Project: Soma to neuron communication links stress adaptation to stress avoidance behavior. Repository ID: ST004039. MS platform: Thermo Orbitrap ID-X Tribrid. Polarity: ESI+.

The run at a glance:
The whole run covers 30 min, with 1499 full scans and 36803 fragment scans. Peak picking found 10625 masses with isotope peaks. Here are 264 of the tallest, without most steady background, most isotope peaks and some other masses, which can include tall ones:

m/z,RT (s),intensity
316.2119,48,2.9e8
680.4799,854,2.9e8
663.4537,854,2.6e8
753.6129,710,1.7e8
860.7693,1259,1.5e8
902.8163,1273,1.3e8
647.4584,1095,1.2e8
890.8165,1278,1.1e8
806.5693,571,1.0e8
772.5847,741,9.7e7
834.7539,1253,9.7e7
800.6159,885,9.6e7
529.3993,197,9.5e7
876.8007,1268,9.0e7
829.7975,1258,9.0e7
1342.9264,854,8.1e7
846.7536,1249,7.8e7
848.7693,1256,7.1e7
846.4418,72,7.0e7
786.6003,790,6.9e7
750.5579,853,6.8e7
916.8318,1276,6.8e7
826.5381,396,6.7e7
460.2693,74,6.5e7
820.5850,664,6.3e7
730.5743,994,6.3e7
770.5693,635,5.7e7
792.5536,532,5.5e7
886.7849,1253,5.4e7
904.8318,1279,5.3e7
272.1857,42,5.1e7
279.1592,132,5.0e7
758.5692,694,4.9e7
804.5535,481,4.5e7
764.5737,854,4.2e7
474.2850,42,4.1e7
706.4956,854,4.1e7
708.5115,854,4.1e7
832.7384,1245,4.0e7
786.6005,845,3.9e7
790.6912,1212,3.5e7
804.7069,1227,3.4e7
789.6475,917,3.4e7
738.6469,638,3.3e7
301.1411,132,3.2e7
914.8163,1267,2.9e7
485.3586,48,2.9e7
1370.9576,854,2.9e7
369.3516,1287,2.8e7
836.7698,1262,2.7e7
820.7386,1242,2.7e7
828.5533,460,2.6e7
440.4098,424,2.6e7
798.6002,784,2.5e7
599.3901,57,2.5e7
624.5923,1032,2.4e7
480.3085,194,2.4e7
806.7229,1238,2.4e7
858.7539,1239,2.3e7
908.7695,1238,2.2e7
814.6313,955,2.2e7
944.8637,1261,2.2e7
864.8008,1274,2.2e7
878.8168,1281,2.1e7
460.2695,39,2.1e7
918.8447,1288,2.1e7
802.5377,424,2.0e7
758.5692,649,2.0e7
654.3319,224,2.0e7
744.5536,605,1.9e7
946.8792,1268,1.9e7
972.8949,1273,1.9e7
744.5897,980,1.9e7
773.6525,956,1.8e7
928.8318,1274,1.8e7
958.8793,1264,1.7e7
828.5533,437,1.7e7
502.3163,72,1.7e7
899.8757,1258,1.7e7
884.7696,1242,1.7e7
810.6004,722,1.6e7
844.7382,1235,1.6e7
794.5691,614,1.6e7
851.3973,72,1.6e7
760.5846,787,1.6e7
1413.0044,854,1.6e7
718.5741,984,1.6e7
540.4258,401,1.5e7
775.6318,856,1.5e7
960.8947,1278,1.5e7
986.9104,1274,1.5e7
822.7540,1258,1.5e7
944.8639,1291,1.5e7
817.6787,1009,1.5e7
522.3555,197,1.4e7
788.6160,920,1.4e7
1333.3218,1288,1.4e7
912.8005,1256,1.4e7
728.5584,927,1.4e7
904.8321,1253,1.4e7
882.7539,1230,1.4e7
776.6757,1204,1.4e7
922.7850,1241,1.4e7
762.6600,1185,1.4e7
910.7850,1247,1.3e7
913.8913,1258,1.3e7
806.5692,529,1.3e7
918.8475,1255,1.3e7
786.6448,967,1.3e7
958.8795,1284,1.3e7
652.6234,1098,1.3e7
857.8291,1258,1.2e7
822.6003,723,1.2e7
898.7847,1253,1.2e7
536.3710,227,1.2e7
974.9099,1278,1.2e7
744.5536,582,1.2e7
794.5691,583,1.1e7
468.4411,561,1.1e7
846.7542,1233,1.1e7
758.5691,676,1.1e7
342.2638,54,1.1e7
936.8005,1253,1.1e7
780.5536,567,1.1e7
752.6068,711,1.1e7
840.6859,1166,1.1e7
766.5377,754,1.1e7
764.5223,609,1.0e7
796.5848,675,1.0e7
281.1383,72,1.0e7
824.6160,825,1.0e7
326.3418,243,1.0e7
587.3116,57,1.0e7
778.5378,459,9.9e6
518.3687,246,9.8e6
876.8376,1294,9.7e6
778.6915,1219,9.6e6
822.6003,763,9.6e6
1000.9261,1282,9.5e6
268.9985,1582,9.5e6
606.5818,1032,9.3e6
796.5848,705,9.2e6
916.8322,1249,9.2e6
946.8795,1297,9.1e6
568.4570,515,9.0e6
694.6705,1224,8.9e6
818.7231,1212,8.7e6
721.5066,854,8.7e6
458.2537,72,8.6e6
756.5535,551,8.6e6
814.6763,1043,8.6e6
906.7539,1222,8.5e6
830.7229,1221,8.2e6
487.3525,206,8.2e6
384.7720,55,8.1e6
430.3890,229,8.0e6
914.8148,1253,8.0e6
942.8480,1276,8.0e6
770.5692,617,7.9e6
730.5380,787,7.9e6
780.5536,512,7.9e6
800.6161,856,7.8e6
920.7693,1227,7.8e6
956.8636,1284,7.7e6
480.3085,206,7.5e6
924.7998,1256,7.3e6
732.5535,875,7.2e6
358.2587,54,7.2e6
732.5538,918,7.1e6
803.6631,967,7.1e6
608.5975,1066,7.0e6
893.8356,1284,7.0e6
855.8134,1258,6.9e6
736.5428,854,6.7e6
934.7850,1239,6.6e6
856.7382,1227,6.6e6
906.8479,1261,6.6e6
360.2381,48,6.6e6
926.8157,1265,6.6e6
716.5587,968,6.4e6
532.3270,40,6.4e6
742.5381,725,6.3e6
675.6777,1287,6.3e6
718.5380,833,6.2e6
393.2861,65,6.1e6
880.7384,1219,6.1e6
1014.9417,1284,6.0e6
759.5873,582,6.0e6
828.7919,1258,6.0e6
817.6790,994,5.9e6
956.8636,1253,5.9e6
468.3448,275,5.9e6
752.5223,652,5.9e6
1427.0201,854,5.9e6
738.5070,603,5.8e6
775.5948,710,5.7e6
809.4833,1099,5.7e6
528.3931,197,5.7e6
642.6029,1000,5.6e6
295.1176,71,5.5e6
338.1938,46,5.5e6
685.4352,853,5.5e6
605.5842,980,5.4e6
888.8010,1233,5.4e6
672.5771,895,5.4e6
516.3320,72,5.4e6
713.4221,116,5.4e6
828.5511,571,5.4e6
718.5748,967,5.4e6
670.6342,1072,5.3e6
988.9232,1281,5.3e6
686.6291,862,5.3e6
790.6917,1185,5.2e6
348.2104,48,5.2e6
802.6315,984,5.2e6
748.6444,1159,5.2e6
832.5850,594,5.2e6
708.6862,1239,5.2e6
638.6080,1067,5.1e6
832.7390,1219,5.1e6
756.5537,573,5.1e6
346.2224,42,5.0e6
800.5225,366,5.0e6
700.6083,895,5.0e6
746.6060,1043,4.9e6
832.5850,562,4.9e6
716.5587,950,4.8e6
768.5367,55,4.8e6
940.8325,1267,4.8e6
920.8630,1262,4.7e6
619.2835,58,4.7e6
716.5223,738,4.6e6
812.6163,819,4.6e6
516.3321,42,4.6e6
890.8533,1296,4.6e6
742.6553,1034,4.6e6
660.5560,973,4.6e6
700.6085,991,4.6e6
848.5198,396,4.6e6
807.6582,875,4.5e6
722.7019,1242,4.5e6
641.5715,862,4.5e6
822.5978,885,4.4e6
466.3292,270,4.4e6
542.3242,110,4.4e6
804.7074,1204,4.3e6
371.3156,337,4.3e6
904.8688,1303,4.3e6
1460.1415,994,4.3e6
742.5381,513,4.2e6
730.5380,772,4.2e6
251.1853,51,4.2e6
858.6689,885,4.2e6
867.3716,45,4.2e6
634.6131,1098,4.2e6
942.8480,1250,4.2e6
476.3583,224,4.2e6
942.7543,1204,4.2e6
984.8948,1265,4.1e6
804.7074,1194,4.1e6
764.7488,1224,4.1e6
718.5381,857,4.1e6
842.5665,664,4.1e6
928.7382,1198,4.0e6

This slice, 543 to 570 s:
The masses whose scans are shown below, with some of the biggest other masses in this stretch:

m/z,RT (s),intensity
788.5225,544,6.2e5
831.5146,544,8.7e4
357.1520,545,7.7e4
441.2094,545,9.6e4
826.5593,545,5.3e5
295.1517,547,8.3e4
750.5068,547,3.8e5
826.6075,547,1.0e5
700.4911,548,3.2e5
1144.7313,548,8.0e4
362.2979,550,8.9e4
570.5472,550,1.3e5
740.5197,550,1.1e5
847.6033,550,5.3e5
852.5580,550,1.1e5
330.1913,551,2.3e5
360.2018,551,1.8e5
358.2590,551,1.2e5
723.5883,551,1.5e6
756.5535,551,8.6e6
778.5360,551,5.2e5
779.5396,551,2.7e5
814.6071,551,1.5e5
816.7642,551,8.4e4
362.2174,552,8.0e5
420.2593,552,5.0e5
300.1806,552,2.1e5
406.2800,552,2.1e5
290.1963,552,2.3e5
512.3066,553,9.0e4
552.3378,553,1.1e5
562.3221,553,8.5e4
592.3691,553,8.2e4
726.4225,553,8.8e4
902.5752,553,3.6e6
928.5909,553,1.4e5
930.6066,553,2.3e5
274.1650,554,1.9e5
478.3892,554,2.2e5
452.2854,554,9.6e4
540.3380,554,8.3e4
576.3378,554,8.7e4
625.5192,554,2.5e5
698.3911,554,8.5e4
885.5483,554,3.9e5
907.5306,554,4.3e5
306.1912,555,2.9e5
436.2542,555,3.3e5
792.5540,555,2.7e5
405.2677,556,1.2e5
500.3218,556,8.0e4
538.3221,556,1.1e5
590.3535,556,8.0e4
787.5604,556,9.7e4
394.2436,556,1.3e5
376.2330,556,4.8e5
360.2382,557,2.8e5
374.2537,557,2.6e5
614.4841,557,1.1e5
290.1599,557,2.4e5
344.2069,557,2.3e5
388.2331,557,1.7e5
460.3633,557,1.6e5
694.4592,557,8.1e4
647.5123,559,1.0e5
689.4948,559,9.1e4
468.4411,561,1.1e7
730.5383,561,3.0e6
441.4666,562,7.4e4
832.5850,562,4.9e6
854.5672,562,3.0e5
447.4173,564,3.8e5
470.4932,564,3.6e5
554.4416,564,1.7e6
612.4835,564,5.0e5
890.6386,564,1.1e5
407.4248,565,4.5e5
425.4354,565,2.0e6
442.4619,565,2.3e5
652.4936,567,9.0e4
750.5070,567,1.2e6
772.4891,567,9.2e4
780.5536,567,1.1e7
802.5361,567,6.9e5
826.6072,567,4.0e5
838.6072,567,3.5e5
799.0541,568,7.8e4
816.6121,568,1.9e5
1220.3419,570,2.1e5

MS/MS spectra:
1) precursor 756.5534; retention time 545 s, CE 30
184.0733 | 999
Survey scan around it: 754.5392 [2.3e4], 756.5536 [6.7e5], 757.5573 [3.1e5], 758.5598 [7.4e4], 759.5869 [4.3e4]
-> C42H79NO8P+; most likely C42H78NO8P as [M+H]+. No structure assigned. Estimated probability 0.98. Class: Glycerophospholipids.

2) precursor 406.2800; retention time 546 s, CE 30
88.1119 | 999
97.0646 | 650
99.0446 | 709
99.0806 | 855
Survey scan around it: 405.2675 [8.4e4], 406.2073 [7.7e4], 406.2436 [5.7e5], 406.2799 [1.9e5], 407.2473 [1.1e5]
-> Tentative composition C20H40NO7+. Another ion of the same compound would help confirm this. Estimated probability 0.74. The spectrum may be mixed.

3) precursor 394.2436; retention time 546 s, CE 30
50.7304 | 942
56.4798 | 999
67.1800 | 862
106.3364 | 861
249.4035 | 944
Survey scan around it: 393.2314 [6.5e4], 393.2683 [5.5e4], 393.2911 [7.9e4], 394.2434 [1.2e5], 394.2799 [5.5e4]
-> Tentative composition C18H36NO8+. Another ion of the same compound would help confirm this. Some main peaks are unassigned, so the spectrum may be mixed. The spectrum may be mixed.

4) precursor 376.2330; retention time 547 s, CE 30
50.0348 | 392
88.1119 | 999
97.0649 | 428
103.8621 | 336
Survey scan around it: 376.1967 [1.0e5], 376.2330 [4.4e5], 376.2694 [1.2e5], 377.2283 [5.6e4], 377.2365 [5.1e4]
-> Tentative composition C18H34NO7+. A better scan would help confirm this. Estimated probability 0.88.

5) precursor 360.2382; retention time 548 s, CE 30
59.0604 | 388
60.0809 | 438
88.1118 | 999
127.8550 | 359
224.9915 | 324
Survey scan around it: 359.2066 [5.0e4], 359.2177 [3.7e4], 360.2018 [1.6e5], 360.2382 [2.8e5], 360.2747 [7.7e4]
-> Tentative composition C18H34NO6+. A better scan would help confirm this. Estimated probability 0.88. The spectrum may be mixed.

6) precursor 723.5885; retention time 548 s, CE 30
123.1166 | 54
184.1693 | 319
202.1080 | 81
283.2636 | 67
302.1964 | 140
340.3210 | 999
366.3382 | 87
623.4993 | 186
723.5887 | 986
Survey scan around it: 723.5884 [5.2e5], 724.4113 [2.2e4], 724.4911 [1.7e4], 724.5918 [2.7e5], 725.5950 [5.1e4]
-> Peaks explained: 623.4993 C36H67N2O6+, 340.3210 C21H42NO2+, 302.1964 C15H28NO5+, 184.1693 C11H22NO+. Tentative composition C42H79N2O7+. Estimated probability 0.62.

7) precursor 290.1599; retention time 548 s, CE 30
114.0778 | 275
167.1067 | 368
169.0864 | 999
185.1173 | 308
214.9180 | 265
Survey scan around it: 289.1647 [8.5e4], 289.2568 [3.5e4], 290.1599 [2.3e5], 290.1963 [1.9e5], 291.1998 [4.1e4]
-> Fragment formulas: 185.1173 C10H17O3+, 169.0864 C9H13O3+, 167.1067 C10H15O2+. Tentative composition C13H24NO6+. Estimated probability 0.54.
Chance of each structure for C13H23NO6 [M+H]+:
  diethyl 2-[(2S)-4-methyl-1-nitropentan-2-yl]propanedioate, CCOC(=O)C(C(=O)OCC)C(CC(C)C)C[N+](=O)[O-]: 0.18
  none of these: 0.82

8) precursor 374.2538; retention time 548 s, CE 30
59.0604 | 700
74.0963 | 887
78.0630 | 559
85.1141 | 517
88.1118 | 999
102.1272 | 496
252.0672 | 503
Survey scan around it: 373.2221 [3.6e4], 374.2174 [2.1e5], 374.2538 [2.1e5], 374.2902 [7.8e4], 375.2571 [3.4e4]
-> Tentative composition C19H36NO6+. A better scan would help confirm this. Estimated probability 0.85. The spectrum may be mixed.

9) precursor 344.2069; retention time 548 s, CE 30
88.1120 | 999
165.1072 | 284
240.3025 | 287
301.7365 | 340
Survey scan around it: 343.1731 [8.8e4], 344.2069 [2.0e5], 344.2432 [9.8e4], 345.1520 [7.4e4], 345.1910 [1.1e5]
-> Tentative composition C17H30NO6+. Another ion of the same compound would help confirm this. Estimated probability 0.88. The spectrum may be mixed.

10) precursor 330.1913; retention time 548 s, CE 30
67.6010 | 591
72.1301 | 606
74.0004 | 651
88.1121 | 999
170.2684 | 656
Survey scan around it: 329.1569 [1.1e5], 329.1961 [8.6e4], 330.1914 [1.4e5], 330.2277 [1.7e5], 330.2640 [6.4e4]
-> Tentative composition C16H28NO6+. A better scan would help confirm this. Some main peaks are unassigned, so the spectrum may be mixed. The spectrum may be mixed.

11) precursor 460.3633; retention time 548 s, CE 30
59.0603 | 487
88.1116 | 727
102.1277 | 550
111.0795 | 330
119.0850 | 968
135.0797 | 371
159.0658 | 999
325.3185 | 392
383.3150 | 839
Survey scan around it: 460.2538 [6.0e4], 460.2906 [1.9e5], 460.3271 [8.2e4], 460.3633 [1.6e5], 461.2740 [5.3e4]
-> Fragments: 383.3150 C23H43O4+, 159.0658 C7H11O4+, 135.0797 C9H11O+, 119.0850 C9H11+, 111.0795 C7H11O+. Tentative composition C25H50NO6+. Estimated probability 0.80. The spectrum may be mixed.

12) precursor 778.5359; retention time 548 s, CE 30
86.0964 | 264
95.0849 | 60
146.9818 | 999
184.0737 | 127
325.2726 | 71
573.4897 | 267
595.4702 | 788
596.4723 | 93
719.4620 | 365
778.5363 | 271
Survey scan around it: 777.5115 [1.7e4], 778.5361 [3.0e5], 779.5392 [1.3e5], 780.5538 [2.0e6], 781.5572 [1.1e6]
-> Elutes with scan 1, and together they fit one molecule, C42H78NO8P, as [M+H]+ there and [M+Na]+ here. The ion is then C42H78NNaO8P+.

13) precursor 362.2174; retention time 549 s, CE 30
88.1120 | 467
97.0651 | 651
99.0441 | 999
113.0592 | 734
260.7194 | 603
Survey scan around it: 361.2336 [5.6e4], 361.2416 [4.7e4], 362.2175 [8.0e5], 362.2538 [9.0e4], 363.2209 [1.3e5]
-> Assigned ions: 113.0592 C6H9O2+, 99.0441 C5H7O2+. Tentative composition C17H32NO7+. Estimated probability 0.54.

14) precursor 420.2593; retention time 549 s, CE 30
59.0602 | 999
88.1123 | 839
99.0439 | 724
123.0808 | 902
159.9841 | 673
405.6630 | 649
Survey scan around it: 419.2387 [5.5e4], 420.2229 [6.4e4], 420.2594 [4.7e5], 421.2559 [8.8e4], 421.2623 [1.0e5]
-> Tentative composition C20H38NO8+. Another ion of the same compound would help confirm this. Estimated probability 0.64.

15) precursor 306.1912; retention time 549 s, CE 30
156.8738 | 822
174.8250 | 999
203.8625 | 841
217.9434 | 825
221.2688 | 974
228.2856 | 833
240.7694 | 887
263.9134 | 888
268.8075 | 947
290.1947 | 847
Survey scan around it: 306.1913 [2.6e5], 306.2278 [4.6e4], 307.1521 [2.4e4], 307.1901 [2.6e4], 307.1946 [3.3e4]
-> Tentative composition C14H28NO6+. A better scan would help confirm this. Some main peaks are unassigned, so the spectrum may be mixed.

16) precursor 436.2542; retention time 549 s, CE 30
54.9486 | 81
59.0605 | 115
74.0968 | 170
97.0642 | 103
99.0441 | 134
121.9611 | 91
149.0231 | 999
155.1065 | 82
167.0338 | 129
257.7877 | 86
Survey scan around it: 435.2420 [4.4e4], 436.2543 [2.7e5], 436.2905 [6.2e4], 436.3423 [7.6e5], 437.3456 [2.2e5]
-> By mass alone: 155.1065 C9H15O2+, 99.0441 C5H7O2+, 97.0642 C6H9O+, 74.0968 C4H12N+, 59.0605 C2H7N2+. The spectrum may be mixed.

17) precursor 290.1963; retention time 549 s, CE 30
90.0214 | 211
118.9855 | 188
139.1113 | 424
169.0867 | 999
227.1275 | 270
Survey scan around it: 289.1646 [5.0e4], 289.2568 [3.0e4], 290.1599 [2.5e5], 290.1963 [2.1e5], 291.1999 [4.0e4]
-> Tentative composition C14H28NO5+. A better scan would help confirm this. Some main peaks are unassigned, so the spectrum may be mixed. The spectrum may be mixed.

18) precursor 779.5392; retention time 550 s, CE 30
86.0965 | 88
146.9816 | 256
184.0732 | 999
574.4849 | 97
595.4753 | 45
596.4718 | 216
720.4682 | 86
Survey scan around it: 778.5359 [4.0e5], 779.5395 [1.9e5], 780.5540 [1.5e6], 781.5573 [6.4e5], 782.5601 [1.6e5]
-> The ion is C42H78NNaO8P+. Estimated probability 0.92. Class: Glycerophospholipids. What was isolated is the M+1 isotope of that ion.

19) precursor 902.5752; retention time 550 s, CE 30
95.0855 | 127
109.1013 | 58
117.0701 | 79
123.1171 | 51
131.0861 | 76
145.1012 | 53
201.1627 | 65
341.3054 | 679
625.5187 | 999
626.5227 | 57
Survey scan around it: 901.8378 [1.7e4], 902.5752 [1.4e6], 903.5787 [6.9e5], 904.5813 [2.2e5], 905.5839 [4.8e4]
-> Fragments: 625.5187 C41H69O4+, 341.3054 C21H41O3+, 117.0701 C9H9+, 95.0855 C7H11+. Level 3: PI 38:5 | C47H81O13P | [M+NH4]+.

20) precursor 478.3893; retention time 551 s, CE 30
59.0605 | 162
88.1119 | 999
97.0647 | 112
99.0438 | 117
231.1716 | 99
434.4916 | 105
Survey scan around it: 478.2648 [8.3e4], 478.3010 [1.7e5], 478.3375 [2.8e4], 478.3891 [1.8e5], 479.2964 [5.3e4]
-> Fragment formulas: 99.0438 C5H7O2+, 97.0647 C6H9O+, 88.1119 C5H14N+. Tentative composition C29H52NO4+. Estimated probability 0.76. The spectrum may be mixed.

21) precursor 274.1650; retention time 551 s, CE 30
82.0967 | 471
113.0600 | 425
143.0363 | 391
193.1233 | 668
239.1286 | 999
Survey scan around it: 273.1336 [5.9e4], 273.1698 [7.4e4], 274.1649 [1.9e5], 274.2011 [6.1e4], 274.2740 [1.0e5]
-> Mass differences fit H2O + NH3 to 239.1286. Tentative composition C13H24NO5+. A better scan would help confirm this.

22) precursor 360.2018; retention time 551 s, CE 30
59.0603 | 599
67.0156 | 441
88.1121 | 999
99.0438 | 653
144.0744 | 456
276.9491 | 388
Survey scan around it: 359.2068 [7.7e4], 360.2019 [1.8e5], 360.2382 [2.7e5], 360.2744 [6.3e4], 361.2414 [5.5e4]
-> Tentative composition C17H30NO7+. Another ion of the same compound would help confirm this. Some main peaks are unassigned, so the spectrum may be mixed. The spectrum may be mixed.

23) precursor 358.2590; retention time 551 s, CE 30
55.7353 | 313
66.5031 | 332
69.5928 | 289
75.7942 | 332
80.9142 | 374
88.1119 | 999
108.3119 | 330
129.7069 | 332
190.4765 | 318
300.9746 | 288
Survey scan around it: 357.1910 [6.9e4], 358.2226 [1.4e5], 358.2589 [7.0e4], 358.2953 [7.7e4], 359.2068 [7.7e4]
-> Tentative composition C19H36NO5+. Another ion of the same compound would help confirm this. Some main peaks are unassigned, so the spectrum may be mixed. The spectrum may be mixed.

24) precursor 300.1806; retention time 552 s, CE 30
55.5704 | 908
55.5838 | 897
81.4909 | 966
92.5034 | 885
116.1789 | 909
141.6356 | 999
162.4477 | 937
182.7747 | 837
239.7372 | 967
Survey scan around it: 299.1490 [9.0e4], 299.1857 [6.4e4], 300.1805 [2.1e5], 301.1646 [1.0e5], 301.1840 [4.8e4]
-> The ion is C15H26NO5+. Another ion of the same compound would help confirm this. Some main peaks are unassigned, so the spectrum may be mixed.

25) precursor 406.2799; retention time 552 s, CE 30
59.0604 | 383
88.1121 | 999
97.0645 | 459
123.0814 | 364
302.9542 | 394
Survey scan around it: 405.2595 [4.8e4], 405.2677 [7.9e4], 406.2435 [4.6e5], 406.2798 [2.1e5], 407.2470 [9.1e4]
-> The ion is C20H40NO7+. A better scan would help confirm this. Estimated probability 0.96. The spectrum may be mixed.

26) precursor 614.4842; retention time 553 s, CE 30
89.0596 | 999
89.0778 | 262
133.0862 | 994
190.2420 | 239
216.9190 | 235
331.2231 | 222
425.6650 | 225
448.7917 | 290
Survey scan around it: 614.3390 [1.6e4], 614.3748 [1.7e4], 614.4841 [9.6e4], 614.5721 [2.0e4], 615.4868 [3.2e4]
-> Peaks explained: 133.0862 C6H13O3+, 89.0596 C4H9O2+. Tentative composition C31H68NO10+. Estimated probability 0.56.
Chance of each structure for C31H64O10 [M+NH4]+:
  CCCCCCCCCCCCCOCCOCCOCCOCCOCCOCCOCCOCCOCCO: 0.16
  none of these: 0.84

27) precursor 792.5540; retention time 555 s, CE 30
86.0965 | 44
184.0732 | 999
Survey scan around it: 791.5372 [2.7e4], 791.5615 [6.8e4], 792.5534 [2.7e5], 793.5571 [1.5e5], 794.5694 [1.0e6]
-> Peaks explained: 184.0732 C5H15NO4P+, 86.0965 C5H12N+. The ion is C45H79NO8P+. Estimated probability 0.99. Class: Glycerophospholipids.

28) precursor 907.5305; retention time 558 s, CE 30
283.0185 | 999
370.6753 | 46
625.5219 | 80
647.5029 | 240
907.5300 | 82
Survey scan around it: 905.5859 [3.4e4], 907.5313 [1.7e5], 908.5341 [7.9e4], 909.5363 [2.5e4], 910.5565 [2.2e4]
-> Elutes with scan 19, and the two masses fit one molecule, C47H81O13P, as [M+NH4]+ there and [M+Na]+ here. So this ion is probably C47H81NaO13P+.

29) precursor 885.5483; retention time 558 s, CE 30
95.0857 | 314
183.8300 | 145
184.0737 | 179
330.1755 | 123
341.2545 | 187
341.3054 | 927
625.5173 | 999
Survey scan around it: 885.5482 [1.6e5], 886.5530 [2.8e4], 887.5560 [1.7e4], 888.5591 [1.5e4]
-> Elutes with scan 19, and the two masses fit one molecule, C47H81O13P, as [M+NH4]+ there and [M+H]+ here. So this ion is probably C47H82O13P+.

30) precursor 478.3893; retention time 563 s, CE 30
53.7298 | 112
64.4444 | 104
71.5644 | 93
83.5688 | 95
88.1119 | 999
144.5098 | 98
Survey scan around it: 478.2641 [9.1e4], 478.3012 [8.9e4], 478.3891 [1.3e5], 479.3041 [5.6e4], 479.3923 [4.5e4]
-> Tentative composition C29H52NO4+. A better scan would help confirm this. Estimated probability 0.75. The spectrum may be mixed.

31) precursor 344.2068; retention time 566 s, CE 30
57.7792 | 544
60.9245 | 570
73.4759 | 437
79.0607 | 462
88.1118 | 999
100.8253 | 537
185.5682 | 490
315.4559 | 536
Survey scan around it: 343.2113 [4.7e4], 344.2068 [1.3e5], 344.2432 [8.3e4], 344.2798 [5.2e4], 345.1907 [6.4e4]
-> Tentative composition C17H30NO6+. Another ion of the same compound would help confirm this. Some main peaks are unassigned, so the spectrum may be mixed. The spectrum may be mixed.

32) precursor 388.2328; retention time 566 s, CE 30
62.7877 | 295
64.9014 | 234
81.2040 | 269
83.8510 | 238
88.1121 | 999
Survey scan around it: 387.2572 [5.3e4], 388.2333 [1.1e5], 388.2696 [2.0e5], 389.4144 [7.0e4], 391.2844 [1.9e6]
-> Tentative composition C19H34NO7+. Another ion of the same compound would help confirm this. Some main peaks are unassigned, so the spectrum may be mixed. The spectrum may be mixed.

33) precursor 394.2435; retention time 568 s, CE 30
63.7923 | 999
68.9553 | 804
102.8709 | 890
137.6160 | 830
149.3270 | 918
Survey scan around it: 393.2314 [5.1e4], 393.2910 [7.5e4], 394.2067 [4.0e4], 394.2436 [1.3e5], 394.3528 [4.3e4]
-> Tentative composition C18H36NO8+. Another ion of the same compound would help confirm this. Some main peaks are unassigned, so the spectrum may be mixed.

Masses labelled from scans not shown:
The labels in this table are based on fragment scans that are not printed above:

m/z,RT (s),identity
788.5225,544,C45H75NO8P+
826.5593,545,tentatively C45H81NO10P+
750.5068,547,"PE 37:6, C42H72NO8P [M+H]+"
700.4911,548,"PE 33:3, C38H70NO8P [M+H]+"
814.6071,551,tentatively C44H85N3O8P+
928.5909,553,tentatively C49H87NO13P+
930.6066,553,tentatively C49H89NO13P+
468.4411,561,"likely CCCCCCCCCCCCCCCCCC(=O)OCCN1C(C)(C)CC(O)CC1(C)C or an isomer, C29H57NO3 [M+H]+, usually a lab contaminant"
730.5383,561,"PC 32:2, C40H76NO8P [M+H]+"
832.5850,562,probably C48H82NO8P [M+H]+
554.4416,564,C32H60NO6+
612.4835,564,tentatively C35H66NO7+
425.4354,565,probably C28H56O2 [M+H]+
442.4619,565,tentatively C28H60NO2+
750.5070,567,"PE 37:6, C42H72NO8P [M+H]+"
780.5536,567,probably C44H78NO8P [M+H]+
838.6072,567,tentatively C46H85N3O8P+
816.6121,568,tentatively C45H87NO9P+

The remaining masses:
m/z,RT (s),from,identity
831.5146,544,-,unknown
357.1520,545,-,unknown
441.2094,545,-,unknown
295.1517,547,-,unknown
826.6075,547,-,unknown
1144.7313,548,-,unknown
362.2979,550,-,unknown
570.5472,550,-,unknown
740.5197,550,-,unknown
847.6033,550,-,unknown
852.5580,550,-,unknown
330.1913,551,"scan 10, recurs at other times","tentatively C16H28NO6+ (the spectrum may be mixed) (perhaps background, or a peak's tail)"
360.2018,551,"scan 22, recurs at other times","tentatively C17H30NO7+ (the spectrum may be mixed) (perhaps background, or a peak's tail)"
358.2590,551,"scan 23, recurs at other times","tentatively C19H36NO5+ (the spectrum may be mixed) (perhaps background, or a peak's tail)"
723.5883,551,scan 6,tentatively C42H79N2O7+
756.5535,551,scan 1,probably C42H78NO8P [M+H]+
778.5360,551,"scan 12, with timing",probably [M+Na]+ of the molecule that gives 756.5535 (C42H78NO8P)
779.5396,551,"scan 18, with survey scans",probably an isotope peak of 778.5360
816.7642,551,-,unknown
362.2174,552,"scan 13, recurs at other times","tentatively C17H32NO7+ (perhaps background, or a peak's tail)"
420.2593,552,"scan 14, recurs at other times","tentatively C20H38NO8+ (perhaps background, or a peak's tail)"
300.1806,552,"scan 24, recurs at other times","probably C15H26NO5+ (the spectrum may be mixed) (perhaps background, or a peak's tail)"
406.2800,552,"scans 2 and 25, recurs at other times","tentatively C20H40NO7+ (the spectrum may be mixed) (perhaps background, or a peak's tail)"
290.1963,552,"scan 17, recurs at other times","tentatively C14H28NO5+ (the spectrum may be mixed) (perhaps background, or a peak's tail)"
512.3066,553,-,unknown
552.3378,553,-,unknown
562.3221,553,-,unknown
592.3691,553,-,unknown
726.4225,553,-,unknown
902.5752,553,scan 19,"PI 38:5, C47H81O13P [M+NH4]+"
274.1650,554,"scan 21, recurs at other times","tentatively C13H24NO5+ (perhaps background, or a peak's tail)"
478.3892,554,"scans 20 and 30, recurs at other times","tentatively C29H52NO4+ (the spectrum may be mixed) (perhaps background, or a peak's tail)"
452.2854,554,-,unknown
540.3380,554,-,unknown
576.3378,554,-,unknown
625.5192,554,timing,probably an in-source fragment of the molecule that gives 902.5752 (PI 38:5)
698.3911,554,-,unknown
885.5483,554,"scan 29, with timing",probably [M+H]+ of the molecule that gives 902.5752 (PI 38:5)
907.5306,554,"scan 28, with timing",probably [M+Na]+ of the molecule that gives 902.5752 (PI 38:5)
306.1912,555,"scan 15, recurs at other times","tentatively C14H28NO6+ (the spectrum may be mixed) (perhaps background, or a peak's tail)"
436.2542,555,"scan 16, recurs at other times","unknown (perhaps background, or a peak's tail)"
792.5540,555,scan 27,C45H79NO8P+
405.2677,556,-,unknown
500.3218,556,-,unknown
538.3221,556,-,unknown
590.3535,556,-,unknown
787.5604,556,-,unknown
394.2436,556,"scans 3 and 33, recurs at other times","tentatively C18H36NO8+ (the spectrum may be mixed) (perhaps background, or a peak's tail)"
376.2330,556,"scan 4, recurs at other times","tentatively C18H34NO7+ (perhaps background, or a peak's tail)"
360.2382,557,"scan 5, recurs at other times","tentatively C18H34NO6+ (the spectrum may be mixed) (perhaps background, or a peak's tail)"
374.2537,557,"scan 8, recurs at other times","tentatively C19H36NO6+ (the spectrum may be mixed) (perhaps background, or a peak's tail)"
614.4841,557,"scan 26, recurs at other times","tentatively C31H68NO10+ (perhaps background, or a peak's tail)"
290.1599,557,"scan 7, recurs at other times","tentatively C13H24NO6+ (perhaps background, or a peak's tail)"
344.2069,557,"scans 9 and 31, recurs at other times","tentatively C17H30NO6+ (the spectrum may be mixed) (perhaps background, or a peak's tail)"
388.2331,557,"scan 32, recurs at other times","tentatively C19H34NO7+ (the spectrum may be mixed) (perhaps background, or a peak's tail)"
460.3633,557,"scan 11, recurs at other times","tentatively C25H50NO6+ (the spectrum may be mixed) (perhaps background, or a peak's tail)"
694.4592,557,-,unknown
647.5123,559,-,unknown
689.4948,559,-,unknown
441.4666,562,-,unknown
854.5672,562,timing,probably [M+Na]+ of the molecule that gives 832.5850 (C48H82NO8P)
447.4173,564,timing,probably [M+Na]+ of the molecule that gives 425.4354 (C28H56O2)
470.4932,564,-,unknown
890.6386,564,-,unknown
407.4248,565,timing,probably [M+H-H2O]+ of the molecule that gives 425.4354 (C28H56O2)
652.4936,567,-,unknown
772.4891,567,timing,probably [M+Na]+ of the molecule that gives 750.5070 (PE 37:6)
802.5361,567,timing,probably [M+Na]+ of the molecule that gives 780.5536 (C44H78NO8P)
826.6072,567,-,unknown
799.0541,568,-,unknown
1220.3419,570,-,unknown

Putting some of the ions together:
- At 551 s, 2 masses probably come from one molecule, C42H78NO8P: 756.5535 [M+H]+ and 778.5360 [M+Na]+.
- At 553 s, 4 masses probably come from one molecule, PI 38:5 (C47H81O13P): 902.5752 [M+NH4]+, 885.5483 [M+H]+, 907.5306 [M+Na]+ and 625.5192 fragment.
- At 562 s, 2 masses probably come from one molecule, C48H82NO8P: 832.5850 [M+H]+ and 854.5672 [M+Na]+.
- At 565 s, 3 masses probably come from one molecule, C28H56O2: 425.4354 [M+H]+, 447.4173 [M+Na]+ and 407.4248 [M+H-H2O]+.
- At 567 s, 2 masses probably come from one molecule, PE 37:6 (C42H72NO8P): 750.5070 [M+H]+ and 772.4891 [M+Na]+.
- At 567 s, 2 masses probably come from one molecule, C44H78NO8P: 780.5536 [M+H]+ and 802.5361 [M+Na]+.